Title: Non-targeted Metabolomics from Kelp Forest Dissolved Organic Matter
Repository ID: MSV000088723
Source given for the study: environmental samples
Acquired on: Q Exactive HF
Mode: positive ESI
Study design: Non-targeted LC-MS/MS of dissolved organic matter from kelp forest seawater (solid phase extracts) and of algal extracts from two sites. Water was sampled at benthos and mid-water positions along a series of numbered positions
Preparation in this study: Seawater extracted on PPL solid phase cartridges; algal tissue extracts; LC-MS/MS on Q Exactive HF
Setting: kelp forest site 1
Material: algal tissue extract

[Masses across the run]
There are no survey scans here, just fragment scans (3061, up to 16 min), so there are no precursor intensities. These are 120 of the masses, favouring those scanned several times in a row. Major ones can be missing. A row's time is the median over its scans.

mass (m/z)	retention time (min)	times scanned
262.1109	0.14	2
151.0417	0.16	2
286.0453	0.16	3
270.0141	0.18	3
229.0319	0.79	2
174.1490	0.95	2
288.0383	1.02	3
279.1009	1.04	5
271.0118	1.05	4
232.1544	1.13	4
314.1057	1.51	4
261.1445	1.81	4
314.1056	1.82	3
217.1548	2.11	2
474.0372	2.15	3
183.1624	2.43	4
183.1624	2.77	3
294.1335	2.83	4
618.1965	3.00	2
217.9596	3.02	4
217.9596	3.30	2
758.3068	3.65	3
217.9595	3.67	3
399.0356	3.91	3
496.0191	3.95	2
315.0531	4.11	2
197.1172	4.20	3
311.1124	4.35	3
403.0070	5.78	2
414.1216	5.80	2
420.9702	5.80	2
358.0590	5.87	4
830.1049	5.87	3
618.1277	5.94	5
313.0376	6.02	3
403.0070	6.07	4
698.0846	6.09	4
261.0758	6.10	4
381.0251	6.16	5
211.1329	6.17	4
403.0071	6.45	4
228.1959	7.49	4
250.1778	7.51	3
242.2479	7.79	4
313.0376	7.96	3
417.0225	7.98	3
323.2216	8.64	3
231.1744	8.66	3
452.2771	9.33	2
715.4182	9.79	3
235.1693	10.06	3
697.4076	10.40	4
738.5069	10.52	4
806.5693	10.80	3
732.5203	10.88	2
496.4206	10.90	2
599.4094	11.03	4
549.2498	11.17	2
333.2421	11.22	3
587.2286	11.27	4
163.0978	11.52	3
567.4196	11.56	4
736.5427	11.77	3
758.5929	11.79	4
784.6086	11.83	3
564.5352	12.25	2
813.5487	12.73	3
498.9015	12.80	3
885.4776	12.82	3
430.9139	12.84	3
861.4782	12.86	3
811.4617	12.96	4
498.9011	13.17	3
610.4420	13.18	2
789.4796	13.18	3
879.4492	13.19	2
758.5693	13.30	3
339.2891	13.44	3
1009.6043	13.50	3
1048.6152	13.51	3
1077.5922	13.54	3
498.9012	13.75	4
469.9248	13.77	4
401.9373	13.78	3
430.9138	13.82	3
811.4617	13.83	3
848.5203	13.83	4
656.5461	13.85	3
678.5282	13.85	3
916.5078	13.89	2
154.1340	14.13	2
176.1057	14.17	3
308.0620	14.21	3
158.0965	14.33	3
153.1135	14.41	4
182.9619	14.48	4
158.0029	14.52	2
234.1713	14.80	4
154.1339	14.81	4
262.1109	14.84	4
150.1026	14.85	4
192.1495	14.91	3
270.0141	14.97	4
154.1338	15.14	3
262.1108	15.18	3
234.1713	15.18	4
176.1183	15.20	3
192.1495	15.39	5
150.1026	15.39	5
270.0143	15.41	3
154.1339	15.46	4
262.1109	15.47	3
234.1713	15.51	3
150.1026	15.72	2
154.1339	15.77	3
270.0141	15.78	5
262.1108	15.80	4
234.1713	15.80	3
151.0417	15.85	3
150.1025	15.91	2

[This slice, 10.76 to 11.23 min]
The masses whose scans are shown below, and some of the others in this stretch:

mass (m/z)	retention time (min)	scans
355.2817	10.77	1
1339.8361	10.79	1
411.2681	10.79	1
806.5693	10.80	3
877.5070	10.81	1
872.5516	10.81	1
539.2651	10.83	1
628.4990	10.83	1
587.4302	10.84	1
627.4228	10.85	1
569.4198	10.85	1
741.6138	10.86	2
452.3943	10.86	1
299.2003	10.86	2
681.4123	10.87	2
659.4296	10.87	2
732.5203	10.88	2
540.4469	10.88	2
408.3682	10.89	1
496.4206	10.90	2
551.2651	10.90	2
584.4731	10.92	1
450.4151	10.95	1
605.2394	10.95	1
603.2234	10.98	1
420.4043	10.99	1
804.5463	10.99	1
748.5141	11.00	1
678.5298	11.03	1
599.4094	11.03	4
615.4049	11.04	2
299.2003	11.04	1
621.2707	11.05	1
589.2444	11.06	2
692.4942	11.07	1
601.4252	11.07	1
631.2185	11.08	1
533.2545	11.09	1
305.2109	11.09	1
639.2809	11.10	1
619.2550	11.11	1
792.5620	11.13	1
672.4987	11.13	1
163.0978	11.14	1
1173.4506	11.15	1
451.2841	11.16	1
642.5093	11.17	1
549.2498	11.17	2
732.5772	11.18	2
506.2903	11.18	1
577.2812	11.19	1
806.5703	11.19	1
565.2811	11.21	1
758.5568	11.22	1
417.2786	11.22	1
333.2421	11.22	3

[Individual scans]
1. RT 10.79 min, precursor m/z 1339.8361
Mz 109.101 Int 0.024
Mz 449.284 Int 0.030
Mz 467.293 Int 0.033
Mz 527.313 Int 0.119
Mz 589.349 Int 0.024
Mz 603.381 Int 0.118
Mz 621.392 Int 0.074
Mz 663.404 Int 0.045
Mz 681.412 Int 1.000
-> The ion is C84H116NaO12+. Much of the strong signal is not assigned to this ion.

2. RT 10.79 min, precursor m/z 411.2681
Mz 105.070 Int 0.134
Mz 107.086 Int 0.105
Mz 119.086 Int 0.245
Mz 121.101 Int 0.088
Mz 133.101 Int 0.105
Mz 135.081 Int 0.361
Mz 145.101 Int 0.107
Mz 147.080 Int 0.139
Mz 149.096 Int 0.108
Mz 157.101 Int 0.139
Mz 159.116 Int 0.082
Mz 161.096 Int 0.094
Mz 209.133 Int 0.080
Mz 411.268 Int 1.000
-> Small ions: 149.096 C10H13O+, 135.081 C9H11O+, 133.101 C10H13+, 121.101 C9H13+, 119.086 C9H11+, 107.086 C8H11+, 105.070 C8H9+.

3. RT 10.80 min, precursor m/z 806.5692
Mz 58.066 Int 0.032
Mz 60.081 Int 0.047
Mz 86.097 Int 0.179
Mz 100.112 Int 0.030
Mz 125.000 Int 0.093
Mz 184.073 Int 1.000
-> phosphatidylcholine; PC 38:6; C46H80NO8P; [M+H]+.
Peak formulas, by exact mass:
- 60.081 = C3H10N+
- 86.097 = C5H12N+
- 125.000 = C2H6O4P+
- 184.073 = C5H15NO4P+

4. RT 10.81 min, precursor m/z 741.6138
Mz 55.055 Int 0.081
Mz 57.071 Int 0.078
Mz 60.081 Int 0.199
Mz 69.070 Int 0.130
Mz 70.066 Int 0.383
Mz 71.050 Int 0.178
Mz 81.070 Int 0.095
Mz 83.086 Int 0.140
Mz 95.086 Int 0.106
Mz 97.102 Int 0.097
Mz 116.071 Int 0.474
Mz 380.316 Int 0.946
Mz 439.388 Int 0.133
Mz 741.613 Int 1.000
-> Small ions: 116.071 C5H10NO2+, 97.102 C7H13+, 95.086 C7H11+, 83.086 C6H11+, 81.070 C6H9+, 71.050 C4H7O+, 70.066 C4H8N+, 69.070 C5H9+, 60.081 C3H10N+.

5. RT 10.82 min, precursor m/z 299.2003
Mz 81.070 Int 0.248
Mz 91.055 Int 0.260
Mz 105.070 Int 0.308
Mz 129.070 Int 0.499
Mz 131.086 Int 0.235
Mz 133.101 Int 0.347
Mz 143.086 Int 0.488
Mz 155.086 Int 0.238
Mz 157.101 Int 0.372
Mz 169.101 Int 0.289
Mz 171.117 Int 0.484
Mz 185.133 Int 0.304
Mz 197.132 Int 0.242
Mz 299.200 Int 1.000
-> The ion is C20H27O2+.
Peak formulas, by exact mass:
- 81.070 = C6H9+
- 91.055 = C7H7+
- 105.070 = C8H9+
- 129.070 = C10H9+
- 131.086 = C10H11+
- 133.101 = C10H13+
- 143.086 = C11H11+
- 155.086 = C12H11+
- 157.101 = C12H13+
- 169.101 = C13H13+
- 171.117 = C13H15+
- 185.133 = C14H17+
- 197.132 = C15H17+
- 299.200 = precursor

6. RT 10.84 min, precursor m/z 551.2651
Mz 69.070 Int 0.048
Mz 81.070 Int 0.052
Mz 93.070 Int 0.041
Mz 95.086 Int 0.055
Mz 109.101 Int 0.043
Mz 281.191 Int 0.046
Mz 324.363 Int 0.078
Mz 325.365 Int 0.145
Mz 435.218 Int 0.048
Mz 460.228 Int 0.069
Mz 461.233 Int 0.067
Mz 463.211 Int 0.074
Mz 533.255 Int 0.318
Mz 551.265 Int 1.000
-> Ion C33H35N4O4+, likely [M+H]+ of C33H34N4O4; structure open. Class: Tetrapyrroles and derivatives. This scan alone may not settle the call.
Peak formulas, by exact mass:
- 69.070 = C5H9+
- 81.070 = C6H9+
- 93.070 = C7H9+
- 95.086 = C7H11+
- 109.101 = C8H13+
- 281.191 = C20H25O+
- 435.218 = C25H29N3O4+•
- 460.228 = C32H30NO2+ (loss of CH5N3O2)
- 461.233 = C27H31N3O4+•
- 533.255 = C33H33N4O3+ (loss of H2O)
- 551.265 = precursor

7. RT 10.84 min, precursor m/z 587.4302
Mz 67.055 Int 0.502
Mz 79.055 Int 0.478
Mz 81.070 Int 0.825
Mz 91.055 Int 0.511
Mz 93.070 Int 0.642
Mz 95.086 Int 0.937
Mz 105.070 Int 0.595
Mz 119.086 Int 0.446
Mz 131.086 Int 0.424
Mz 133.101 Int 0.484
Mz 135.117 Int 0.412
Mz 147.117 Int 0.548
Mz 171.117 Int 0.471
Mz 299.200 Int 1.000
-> Best ion formula, uncertain: C36H59O6+.
Peak formulas, by exact mass:
- 67.055 = C5H7+
- 79.055 = C6H7+
- 81.070 = C6H9+
- 91.055 = C7H7+
- 93.070 = C7H9+
- 95.086 = C7H11+
- 105.070 = C8H9+
- 119.086 = C9H11+
- 131.086 = C10H11+
- 133.101 = C10H13+
- 135.117 = C10H15+
- 147.117 = C11H15+
- 171.117 = C13H15+

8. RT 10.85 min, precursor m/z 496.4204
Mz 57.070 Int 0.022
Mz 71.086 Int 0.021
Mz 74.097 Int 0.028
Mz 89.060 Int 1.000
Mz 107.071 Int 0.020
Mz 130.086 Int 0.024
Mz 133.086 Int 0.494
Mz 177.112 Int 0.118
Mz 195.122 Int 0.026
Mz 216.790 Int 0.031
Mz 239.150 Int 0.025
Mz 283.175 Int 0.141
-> Ion C26H58NO7+, likely [M+NH4]+ of C26H54O7; structure open.
Peak formulas, by exact mass:
- 283.175 = C12H27O7+

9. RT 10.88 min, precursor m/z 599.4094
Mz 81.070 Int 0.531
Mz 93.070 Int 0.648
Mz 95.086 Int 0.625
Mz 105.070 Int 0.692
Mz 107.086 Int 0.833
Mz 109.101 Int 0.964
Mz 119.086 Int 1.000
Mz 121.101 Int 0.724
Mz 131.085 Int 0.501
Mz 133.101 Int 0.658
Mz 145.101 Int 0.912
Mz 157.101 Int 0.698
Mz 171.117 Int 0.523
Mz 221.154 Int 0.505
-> The ion is C40H55O4+. Class: Prenol lipids.
Peak formulas, by exact mass:
- 81.070 = C6H9+
- 93.070 = C7H9+
- 95.086 = C7H11+
- 105.070 = C8H9+
- 107.086 = C8H11+
- 109.101 = C8H13+
- 119.086 = C9H11+
- 121.101 = C9H13+
- 131.085 = C10H11+
- 133.101 = C10H13+
- 145.101 = C11H13+
- 157.101 = C12H13+
- 171.117 = C13H15+
- 221.154 = C14H21O2+

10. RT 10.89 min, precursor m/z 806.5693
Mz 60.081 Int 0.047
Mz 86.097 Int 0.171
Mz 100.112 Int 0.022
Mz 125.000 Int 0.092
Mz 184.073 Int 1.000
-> PC 38:6, C46H80NO8P, [M+H]+; phosphatidylcholine by its class-specific fragments.
Peak formulas, by exact mass:
- 60.081 = C3H10N+
- 86.097 = C5H12N+
- 125.000 = C2H6O4P+
- 184.073 = C5H15NO4P+

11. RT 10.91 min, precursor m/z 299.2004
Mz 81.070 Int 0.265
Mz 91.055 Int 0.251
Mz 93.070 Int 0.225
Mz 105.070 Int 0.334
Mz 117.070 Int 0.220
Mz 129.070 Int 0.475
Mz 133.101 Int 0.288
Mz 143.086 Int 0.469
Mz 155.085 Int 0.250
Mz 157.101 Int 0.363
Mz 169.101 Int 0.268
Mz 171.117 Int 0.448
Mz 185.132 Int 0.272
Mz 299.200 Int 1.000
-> The ion is C20H27O2+.
Peak formulas, by exact mass:
- 81.070 = C6H9+
- 91.055 = C7H7+
- 93.070 = C7H9+
- 105.070 = C8H9+
- 117.070 = C9H9+
- 129.070 = C10H9+
- 133.101 = C10H13+
- 143.086 = C11H11+
- 155.085 = C12H11+
- 157.101 = C12H13+
- 169.101 = C13H13+
- 171.117 = C13H15+
- 185.132 = C14H17+
- 299.200 = precursor

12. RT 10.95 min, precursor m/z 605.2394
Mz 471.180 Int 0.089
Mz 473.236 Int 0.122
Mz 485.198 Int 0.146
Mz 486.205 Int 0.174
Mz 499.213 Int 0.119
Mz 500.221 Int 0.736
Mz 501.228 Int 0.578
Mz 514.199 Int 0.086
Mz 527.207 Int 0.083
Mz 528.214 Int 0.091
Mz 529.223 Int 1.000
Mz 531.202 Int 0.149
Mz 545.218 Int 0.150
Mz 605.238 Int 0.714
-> The ion is C35H33N4O6+.

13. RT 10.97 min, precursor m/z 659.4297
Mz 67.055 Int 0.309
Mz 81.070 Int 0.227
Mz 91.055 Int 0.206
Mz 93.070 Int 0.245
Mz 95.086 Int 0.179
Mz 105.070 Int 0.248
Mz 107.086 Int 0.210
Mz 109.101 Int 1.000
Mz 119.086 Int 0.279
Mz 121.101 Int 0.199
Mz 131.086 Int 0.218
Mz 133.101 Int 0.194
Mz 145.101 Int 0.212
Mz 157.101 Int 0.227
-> C42H58O6, seen as [M+H]+. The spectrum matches Fucoxanthin, CC(=O)OC1CC(C)(C)C(=C=CC(C)=CC=CC(C)=CC=CC=C(C)C=CC=C(C)C(=O)CC23OC2(C)CC(O)CC3(C)C)C(C)(O)C1 (MSI level 2).
Peak formulas, by exact mass:
- 67.055 = C5H7+
- 81.070 = C6H9+
- 91.055 = C7H7+
- 93.070 = C7H9+
- 95.086 = C7H11+
- 105.070 = C8H9+
- 107.086 = C8H11+
- 109.101 = C8H13+
- 119.086 = C9H11+
- 121.101 = C9H13+
- 131.086 = C10H11+
- 133.101 = C10H13+
- 145.101 = C11H13+
- 157.101 = C12H13+

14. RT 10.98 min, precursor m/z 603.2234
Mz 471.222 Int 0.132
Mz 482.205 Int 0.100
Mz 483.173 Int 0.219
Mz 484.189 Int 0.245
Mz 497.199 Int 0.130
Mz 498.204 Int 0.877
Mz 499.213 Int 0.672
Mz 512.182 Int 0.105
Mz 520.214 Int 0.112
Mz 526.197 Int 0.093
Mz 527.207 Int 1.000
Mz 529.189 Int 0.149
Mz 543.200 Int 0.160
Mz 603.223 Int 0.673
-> Best ion formula, uncertain: C35H31N4O6+.
Peak formulas, by exact mass:
- 471.222 = C33H29NO2+•
- 483.173 = C32H23N2O3+
- 484.189 = C28H26N3O5+
- 497.199 = C32H25N4O2+
- 498.204 = C29H28N3O5+
- 512.182 = C29H26N3O6+ (loss of C6H5N)
- 520.214 = C33H30NO5+ (loss of C2HN3O)
- 529.189 = C32H25N4O4+ (loss of C3H6O2)
- 603.223 = precursor
Chance of each structure for C35H30N4O6 [M+H]+:
- C=CC1=C(C)C2=NC1=CC1=C(C)C3=C(O)C(O)(C(=O)OC)C(=C4N=C(C=c5[nH]c(c(C=C)c5C)=C2)C(C)=C4C=CC(=O)O)C3=N1, p=46%
- other, p=54%

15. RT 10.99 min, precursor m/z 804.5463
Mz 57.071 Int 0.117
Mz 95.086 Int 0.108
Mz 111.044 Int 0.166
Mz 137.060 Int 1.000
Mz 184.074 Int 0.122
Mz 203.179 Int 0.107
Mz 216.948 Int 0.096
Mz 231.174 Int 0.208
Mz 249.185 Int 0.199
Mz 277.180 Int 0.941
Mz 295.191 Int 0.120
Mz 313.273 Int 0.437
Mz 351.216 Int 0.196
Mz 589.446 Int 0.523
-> Small ions: 111.044 C6H7O2+, 95.086 C7H11+, 57.071 C4H9+.

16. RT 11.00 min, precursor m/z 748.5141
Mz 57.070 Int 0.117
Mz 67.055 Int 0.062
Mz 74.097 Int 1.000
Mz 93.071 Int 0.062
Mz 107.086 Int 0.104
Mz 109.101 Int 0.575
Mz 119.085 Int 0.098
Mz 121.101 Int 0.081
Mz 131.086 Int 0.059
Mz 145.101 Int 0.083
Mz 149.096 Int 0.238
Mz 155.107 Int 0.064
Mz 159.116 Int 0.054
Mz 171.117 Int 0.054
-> Best ion formula, uncertain: C46H70NO7+.
Peak formulas, by exact mass:
- 57.070 = C4H9+
- 67.055 = C5H7+
- 93.071 = C7H9+
- 107.086 = C8H11+
- 109.101 = C8H13+
- 119.085 = C9H11+
- 121.101 = C9H13+
- 131.086 = C10H11+
- 145.101 = C11H13+
- 149.096 = C10H13O+
- 155.107 = C9H15O2+
- 171.117 = C13H15+

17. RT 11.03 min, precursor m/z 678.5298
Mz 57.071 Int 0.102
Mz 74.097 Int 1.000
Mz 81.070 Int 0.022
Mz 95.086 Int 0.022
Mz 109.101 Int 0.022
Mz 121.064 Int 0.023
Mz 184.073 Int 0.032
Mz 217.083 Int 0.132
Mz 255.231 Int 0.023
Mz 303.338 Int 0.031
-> Best ion formula, uncertain: C38H73NNaO7+.
Peak formulas, by exact mass:
- 57.071 = C4H9+
- 74.097 = C4H12N+

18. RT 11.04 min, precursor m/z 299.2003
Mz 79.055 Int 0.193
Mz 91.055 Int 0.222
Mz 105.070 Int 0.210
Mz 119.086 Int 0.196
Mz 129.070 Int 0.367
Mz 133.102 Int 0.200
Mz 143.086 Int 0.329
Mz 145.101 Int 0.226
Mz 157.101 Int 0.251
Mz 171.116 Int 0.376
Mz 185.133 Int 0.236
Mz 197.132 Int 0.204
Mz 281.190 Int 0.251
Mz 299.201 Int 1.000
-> The ion is C20H27O2+.
Peak formulas, by exact mass:
- 79.055 = C6H7+
- 91.055 = C7H7+
- 105.070 = C8H9+
- 119.086 = C9H11+
- 129.070 = C10H9+
- 133.102 = C10H13+
- 143.086 = C11H11+
- 145.101 = C11H13+
- 157.101 = C12H13+
- 171.116 = C13H15+
- 185.133 = C14H17+
- 197.132 = C15H17+
- 281.190 = C20H25O+ (loss of H2O)
- 299.201 = precursor

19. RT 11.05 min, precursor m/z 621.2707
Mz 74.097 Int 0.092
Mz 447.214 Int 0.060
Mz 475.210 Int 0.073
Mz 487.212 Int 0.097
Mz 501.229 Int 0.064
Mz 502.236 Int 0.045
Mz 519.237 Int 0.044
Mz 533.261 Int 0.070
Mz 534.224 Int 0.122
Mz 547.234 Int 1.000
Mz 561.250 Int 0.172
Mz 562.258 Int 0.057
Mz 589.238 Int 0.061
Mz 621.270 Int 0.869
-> Best ion formula, uncertain: C36H37N4O6+.

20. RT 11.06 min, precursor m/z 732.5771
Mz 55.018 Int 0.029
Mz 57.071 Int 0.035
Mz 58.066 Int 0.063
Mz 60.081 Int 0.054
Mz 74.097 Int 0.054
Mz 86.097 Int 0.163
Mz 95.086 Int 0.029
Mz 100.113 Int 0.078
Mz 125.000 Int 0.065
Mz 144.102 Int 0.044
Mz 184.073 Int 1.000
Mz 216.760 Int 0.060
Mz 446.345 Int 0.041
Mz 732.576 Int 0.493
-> Small ions: 100.113 C6H14N+, 86.097 C5H12N+, 74.097 C4H12N+.

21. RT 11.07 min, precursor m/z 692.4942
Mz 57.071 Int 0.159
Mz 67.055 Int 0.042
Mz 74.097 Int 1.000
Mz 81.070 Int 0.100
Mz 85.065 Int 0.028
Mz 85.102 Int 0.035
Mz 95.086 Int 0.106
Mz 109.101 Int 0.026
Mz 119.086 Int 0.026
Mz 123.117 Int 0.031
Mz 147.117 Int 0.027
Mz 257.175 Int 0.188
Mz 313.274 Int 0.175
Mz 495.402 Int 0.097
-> Best ion formula, uncertain: C34H71NNaO11+. This ion alone may not settle the call.
Peak formulas, by exact mass:
- 57.071 = C4H9+
- 67.055 = C5H7+
- 74.097 = C4H12N+
- 81.070 = C6H9+
- 95.086 = C7H11+
- 257.175 = C14H25O4+
- 313.274 = C19H37O3+
- 495.402 = C28H56NaO5+

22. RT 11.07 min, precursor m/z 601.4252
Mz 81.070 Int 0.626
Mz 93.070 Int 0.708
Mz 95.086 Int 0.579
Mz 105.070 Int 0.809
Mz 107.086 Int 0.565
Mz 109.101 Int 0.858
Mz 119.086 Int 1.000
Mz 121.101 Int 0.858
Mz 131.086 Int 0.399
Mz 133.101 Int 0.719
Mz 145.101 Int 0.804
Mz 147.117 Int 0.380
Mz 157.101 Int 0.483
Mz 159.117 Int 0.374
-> The ion is C40H57O4+.
Peak formulas, by exact mass:
- 81.070 = C6H9+
- 93.070 = C7H9+
- 95.086 = C7H11+
- 105.070 = C8H9+
- 107.086 = C8H11+
- 109.101 = C8H13+
- 119.086 = C9H11+
- 121.101 = C9H13+
- 131.086 = C10H11+
- 133.101 = C10H13+
- 145.101 = C11H13+
- 147.117 = C11H15+
- 157.101 = C12H13+
- 159.117 = C12H15+

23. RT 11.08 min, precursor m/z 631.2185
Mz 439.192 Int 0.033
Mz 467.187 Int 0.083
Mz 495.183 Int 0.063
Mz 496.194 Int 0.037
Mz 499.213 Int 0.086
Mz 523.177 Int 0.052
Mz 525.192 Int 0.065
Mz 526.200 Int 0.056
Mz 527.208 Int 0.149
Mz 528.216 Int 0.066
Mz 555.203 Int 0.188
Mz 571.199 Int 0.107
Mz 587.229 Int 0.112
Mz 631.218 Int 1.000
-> Ion C36H31N4O7+, likely [M+H]+ of C36H30N4O7; structure open.
Peak formulas, by exact mass:
- 439.192 = C29H27O4+
- 495.183 = C32H23N4O2+
- 496.194 = C34H26NO3+
- 525.192 = C32H29O7+
- 555.203 = C34H27N4O4+ (loss of C2H4O3)
- 571.199 = C34H27N4O5+ (loss of C2H4O2)
- 631.218 = precursor
Chance of each structure for C36H30N4O7 [M+H]+:
- C=CC1=C(C(=O)OC)c2cc3[nH]c(cc4nc(c5c6[nH]c(cc1n2)c(C)c6C(=O)C5C(=O)OC)C(C=CC(=O)O)=C4C)c(C)c3C=C, p=24%
- C=CC1=C(C(=O)OC)c2cc3[nH]c(cc4nc(c5c6[nH]c(cc1n2)c(C)c6C(=O)C5C(=O)O)C(C=CC(=O)OC)=C4C)c(C)c3C=C (in silico), p=9%
- C=CC1=C(C)C2=CC3=NC(=C4C5=NC(=C(C)C5=C(O)C4C(=O)OC)C=c4[nH]c(c(CC(=O)O)c4C=C)=CC1=N2)C(C=CC(=O)O)=C3C, p=4%
- other, p=63%

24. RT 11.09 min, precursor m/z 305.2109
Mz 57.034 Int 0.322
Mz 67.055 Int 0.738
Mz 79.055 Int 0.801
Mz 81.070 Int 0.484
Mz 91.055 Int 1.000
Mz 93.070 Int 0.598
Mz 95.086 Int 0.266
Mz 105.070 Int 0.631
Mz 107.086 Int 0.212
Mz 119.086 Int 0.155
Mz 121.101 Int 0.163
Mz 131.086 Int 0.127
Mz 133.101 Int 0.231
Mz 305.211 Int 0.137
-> The ion is C19H29O3+.
Peak formulas, by exact mass:
- 57.034 = C3H5O+
- 67.055 = C5H7+
- 79.055 = C6H7+
- 81.070 = C6H9+
- 91.055 = C7H7+
- 93.070 = C7H9+
- 95.086 = C7H11+
- 105.070 = C8H9+
- 107.086 = C8H11+
- 119.086 = C9H11+
- 121.101 = C9H13+
- 131.086 = C10H11+
- 133.101 = C10H13+
- 305.211 = precursor

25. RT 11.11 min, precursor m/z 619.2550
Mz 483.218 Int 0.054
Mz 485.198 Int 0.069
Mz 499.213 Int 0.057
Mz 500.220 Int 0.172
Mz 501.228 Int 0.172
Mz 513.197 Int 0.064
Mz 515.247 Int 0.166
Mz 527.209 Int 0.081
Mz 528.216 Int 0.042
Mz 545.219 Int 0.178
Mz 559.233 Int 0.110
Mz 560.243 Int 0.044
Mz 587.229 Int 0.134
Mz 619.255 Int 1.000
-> Ion C36H35N4O6+, likely [M+H]+ of C36H34N4O6; structure open. This scan alone may not settle the call.
Peak formulas, by exact mass:
- 500.220 = C29H30N3O5+
- 515.247 = C33H31N4O2+
- 527.209 = C33H27N4O3+ (loss of C3H8O3)
- 528.216 = C30H30N3O6+ (loss of C6H5N)
- 545.219 = C33H29N4O4+ (loss of C3H6O2)
- 587.229 = C35H31N4O5+ (loss of CH4O)
- 619.255 = precursor
Chance of each structure for C36H34N4O6 [M+H]+:
- C=CC1=C(C)C2=NC1=CC1=NC(=CC3=NC4=C(C5=NC(=C2)C(C)=C5CCC(=O)OC)C(C(=O)OC)OC(=O)C4=C3C)C(CC)=C1C (in silico), p=7%
- C=Cc1c(C)c2cc3nc(cc4[nH]c(cc5nc(cc1[nH]2)C(C)=C5CC)cc4C(=O)O)C1(C)C3=CC=C(C(=O)OC)C1C(=O)OC (in silico), p=3%
- other, p=90%

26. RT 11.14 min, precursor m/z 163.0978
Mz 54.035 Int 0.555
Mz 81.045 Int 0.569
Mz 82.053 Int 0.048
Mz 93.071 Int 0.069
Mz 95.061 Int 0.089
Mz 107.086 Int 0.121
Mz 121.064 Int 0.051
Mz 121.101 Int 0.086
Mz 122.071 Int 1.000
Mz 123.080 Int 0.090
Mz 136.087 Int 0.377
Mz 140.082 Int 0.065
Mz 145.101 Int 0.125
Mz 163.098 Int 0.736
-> The ion is C8H11N4+.
Peak formulas, by exact mass:
- 54.035 = C3H4N+
- 81.045 = C4H5N2+ (loss of C4H6N2)
- 95.061 = C5H7N2+ (loss of C3H4N2)
- 122.071 = C6H8N3+ (loss of C2H3N)
- 136.087 = C7H10N3+ (loss of HCN)
- 163.098 = precursor

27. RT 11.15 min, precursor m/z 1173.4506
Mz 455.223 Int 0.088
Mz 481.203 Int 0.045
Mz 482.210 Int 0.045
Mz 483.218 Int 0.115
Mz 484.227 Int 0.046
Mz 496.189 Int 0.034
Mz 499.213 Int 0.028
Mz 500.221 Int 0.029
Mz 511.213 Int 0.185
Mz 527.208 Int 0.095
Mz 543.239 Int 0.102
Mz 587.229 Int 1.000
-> Best ion formula, uncertain: C70H61N8O10+. Much of the strong signal is not assigned to this ion.

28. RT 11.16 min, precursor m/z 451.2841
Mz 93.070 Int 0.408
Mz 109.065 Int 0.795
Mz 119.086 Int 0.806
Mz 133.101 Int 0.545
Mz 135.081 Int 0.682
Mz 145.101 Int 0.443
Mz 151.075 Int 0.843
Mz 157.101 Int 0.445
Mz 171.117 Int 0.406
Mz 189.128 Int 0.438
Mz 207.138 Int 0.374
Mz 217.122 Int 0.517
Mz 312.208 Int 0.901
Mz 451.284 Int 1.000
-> Best ion formula, uncertain: C29H39O4+.
Peak formulas, by exact mass:
- 93.070 = C7H9+
- 109.065 = C7H9O+
- 119.086 = C9H11+
- 133.101 = C10H13+
- 135.081 = C9H11O+
- 145.101 = C11H13+
- 151.075 = C9H11O2+
- 157.101 = C12H13+
- 171.117 = C13H15+
- 189.128 = C13H17O+
- 207.138 = C13H19O2+
- 217.122 = C14H17O2+
- 312.208 = C21H28O2+•
- 451.284 = precursor

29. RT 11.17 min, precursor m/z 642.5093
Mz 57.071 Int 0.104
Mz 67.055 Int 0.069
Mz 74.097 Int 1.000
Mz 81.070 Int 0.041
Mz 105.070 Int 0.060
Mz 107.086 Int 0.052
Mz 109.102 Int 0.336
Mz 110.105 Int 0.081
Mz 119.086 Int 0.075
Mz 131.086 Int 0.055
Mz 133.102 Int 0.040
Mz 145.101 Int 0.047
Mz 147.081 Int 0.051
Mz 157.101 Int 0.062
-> Formula candidates: C40H68NO5+, score 0.81. Assuming C40H68NO5+: fragment formulas: 157.101 C12H13+, 147.081 C10H11O+, 145.101 C11H13+, 131.086 C10H11+, 119.086 C9H11+, 109.102 C8H13+, 107.086 C8H11+, 105.070 C8H9+, 81.070 C6H9+, 67.055 C5H7+, 57.071 C4H9+.

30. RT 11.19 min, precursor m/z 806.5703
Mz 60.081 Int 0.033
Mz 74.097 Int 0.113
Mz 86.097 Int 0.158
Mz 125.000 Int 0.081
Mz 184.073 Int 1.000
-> phosphatidylcholine; PC 38:6; C46H80NO8P; [M+H]+.
Peak formulas, by exact mass:
- 74.097 = C4H12N+
- 86.097 = C5H12N+
- 125.000 = C2H6O4P+
- 184.073 = C5H15NO4P+

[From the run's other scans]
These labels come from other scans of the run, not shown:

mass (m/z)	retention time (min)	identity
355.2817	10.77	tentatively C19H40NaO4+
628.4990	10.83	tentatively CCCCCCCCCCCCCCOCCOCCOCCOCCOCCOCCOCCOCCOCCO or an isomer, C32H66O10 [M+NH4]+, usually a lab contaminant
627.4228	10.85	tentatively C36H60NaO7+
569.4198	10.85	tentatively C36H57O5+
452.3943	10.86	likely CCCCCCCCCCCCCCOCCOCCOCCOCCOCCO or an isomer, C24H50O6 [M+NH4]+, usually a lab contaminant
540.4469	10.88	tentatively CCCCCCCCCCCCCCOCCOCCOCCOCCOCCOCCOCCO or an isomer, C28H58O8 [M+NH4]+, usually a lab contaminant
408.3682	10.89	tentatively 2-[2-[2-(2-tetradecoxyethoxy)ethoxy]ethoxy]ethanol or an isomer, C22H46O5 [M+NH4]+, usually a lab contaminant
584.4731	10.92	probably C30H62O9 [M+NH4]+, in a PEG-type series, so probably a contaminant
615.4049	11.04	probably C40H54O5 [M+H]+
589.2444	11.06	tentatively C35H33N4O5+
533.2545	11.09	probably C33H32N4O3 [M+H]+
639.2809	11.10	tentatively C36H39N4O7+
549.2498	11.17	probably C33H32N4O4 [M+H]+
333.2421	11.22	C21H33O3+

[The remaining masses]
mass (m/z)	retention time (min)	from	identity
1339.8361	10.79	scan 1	probably C84H116NaO12+ (the spectrum may be mixed)
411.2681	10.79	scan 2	unknown
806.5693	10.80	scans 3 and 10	PC 38:6, C46H80NO8P [M+H]+
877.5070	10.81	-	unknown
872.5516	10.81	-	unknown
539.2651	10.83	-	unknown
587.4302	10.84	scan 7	tentatively C36H59O6+
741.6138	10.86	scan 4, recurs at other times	unknown (perhaps background, or a peak's tail)
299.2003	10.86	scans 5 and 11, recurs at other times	C20H27O2+ (perhaps background, or a peak's tail)
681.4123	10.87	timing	probably [M+Na]+ of the molecule that gives 659.4296 (putatively Fucoxanthin)
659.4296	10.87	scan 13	putatively Fucoxanthin, C42H58O6 [M+H]+
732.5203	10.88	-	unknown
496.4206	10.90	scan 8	probably C26H54O7 [M+NH4]+, in a PEG-type series, so probably a contaminant
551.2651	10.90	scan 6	probably C33H34N4O4 [M+H]+
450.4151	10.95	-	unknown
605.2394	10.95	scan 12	probably C35H33N4O6+
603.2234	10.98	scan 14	tentatively C35H31N4O6+
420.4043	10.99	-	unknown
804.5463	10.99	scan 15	unknown
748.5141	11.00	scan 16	tentatively C46H70NO7+
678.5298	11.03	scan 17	tentatively C38H73NNaO7+
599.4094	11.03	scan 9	C40H55O4+
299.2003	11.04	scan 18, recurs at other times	C20H27O2+ (perhaps background, or a peak's tail)
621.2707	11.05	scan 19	tentatively C36H37N4O6+
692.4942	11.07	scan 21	tentatively C34H71NNaO11+
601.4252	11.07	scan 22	C40H57O4+
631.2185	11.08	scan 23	probably C36H30N4O7 [M+H]+
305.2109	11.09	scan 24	C19H29O3+
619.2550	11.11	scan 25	probably C36H34N4O6 [M+H]+
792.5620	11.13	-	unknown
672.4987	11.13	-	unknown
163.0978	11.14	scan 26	C8H11N4+
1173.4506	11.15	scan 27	tentatively C70H61N8O10+ (the spectrum may be mixed)
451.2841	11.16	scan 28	tentatively C29H39O4+
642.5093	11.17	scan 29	unknown
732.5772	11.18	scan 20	unknown
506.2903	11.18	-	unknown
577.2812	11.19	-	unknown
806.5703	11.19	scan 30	PC 38:6, C46H80NO8P [M+H]+
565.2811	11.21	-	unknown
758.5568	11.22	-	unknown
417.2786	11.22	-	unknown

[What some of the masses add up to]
- At 10.87 min, 2 masses probably come from one molecule, putatively Fucoxanthin (C42H58O6): 659.4296 [M+H]+ and 681.4123 [M+Na]+.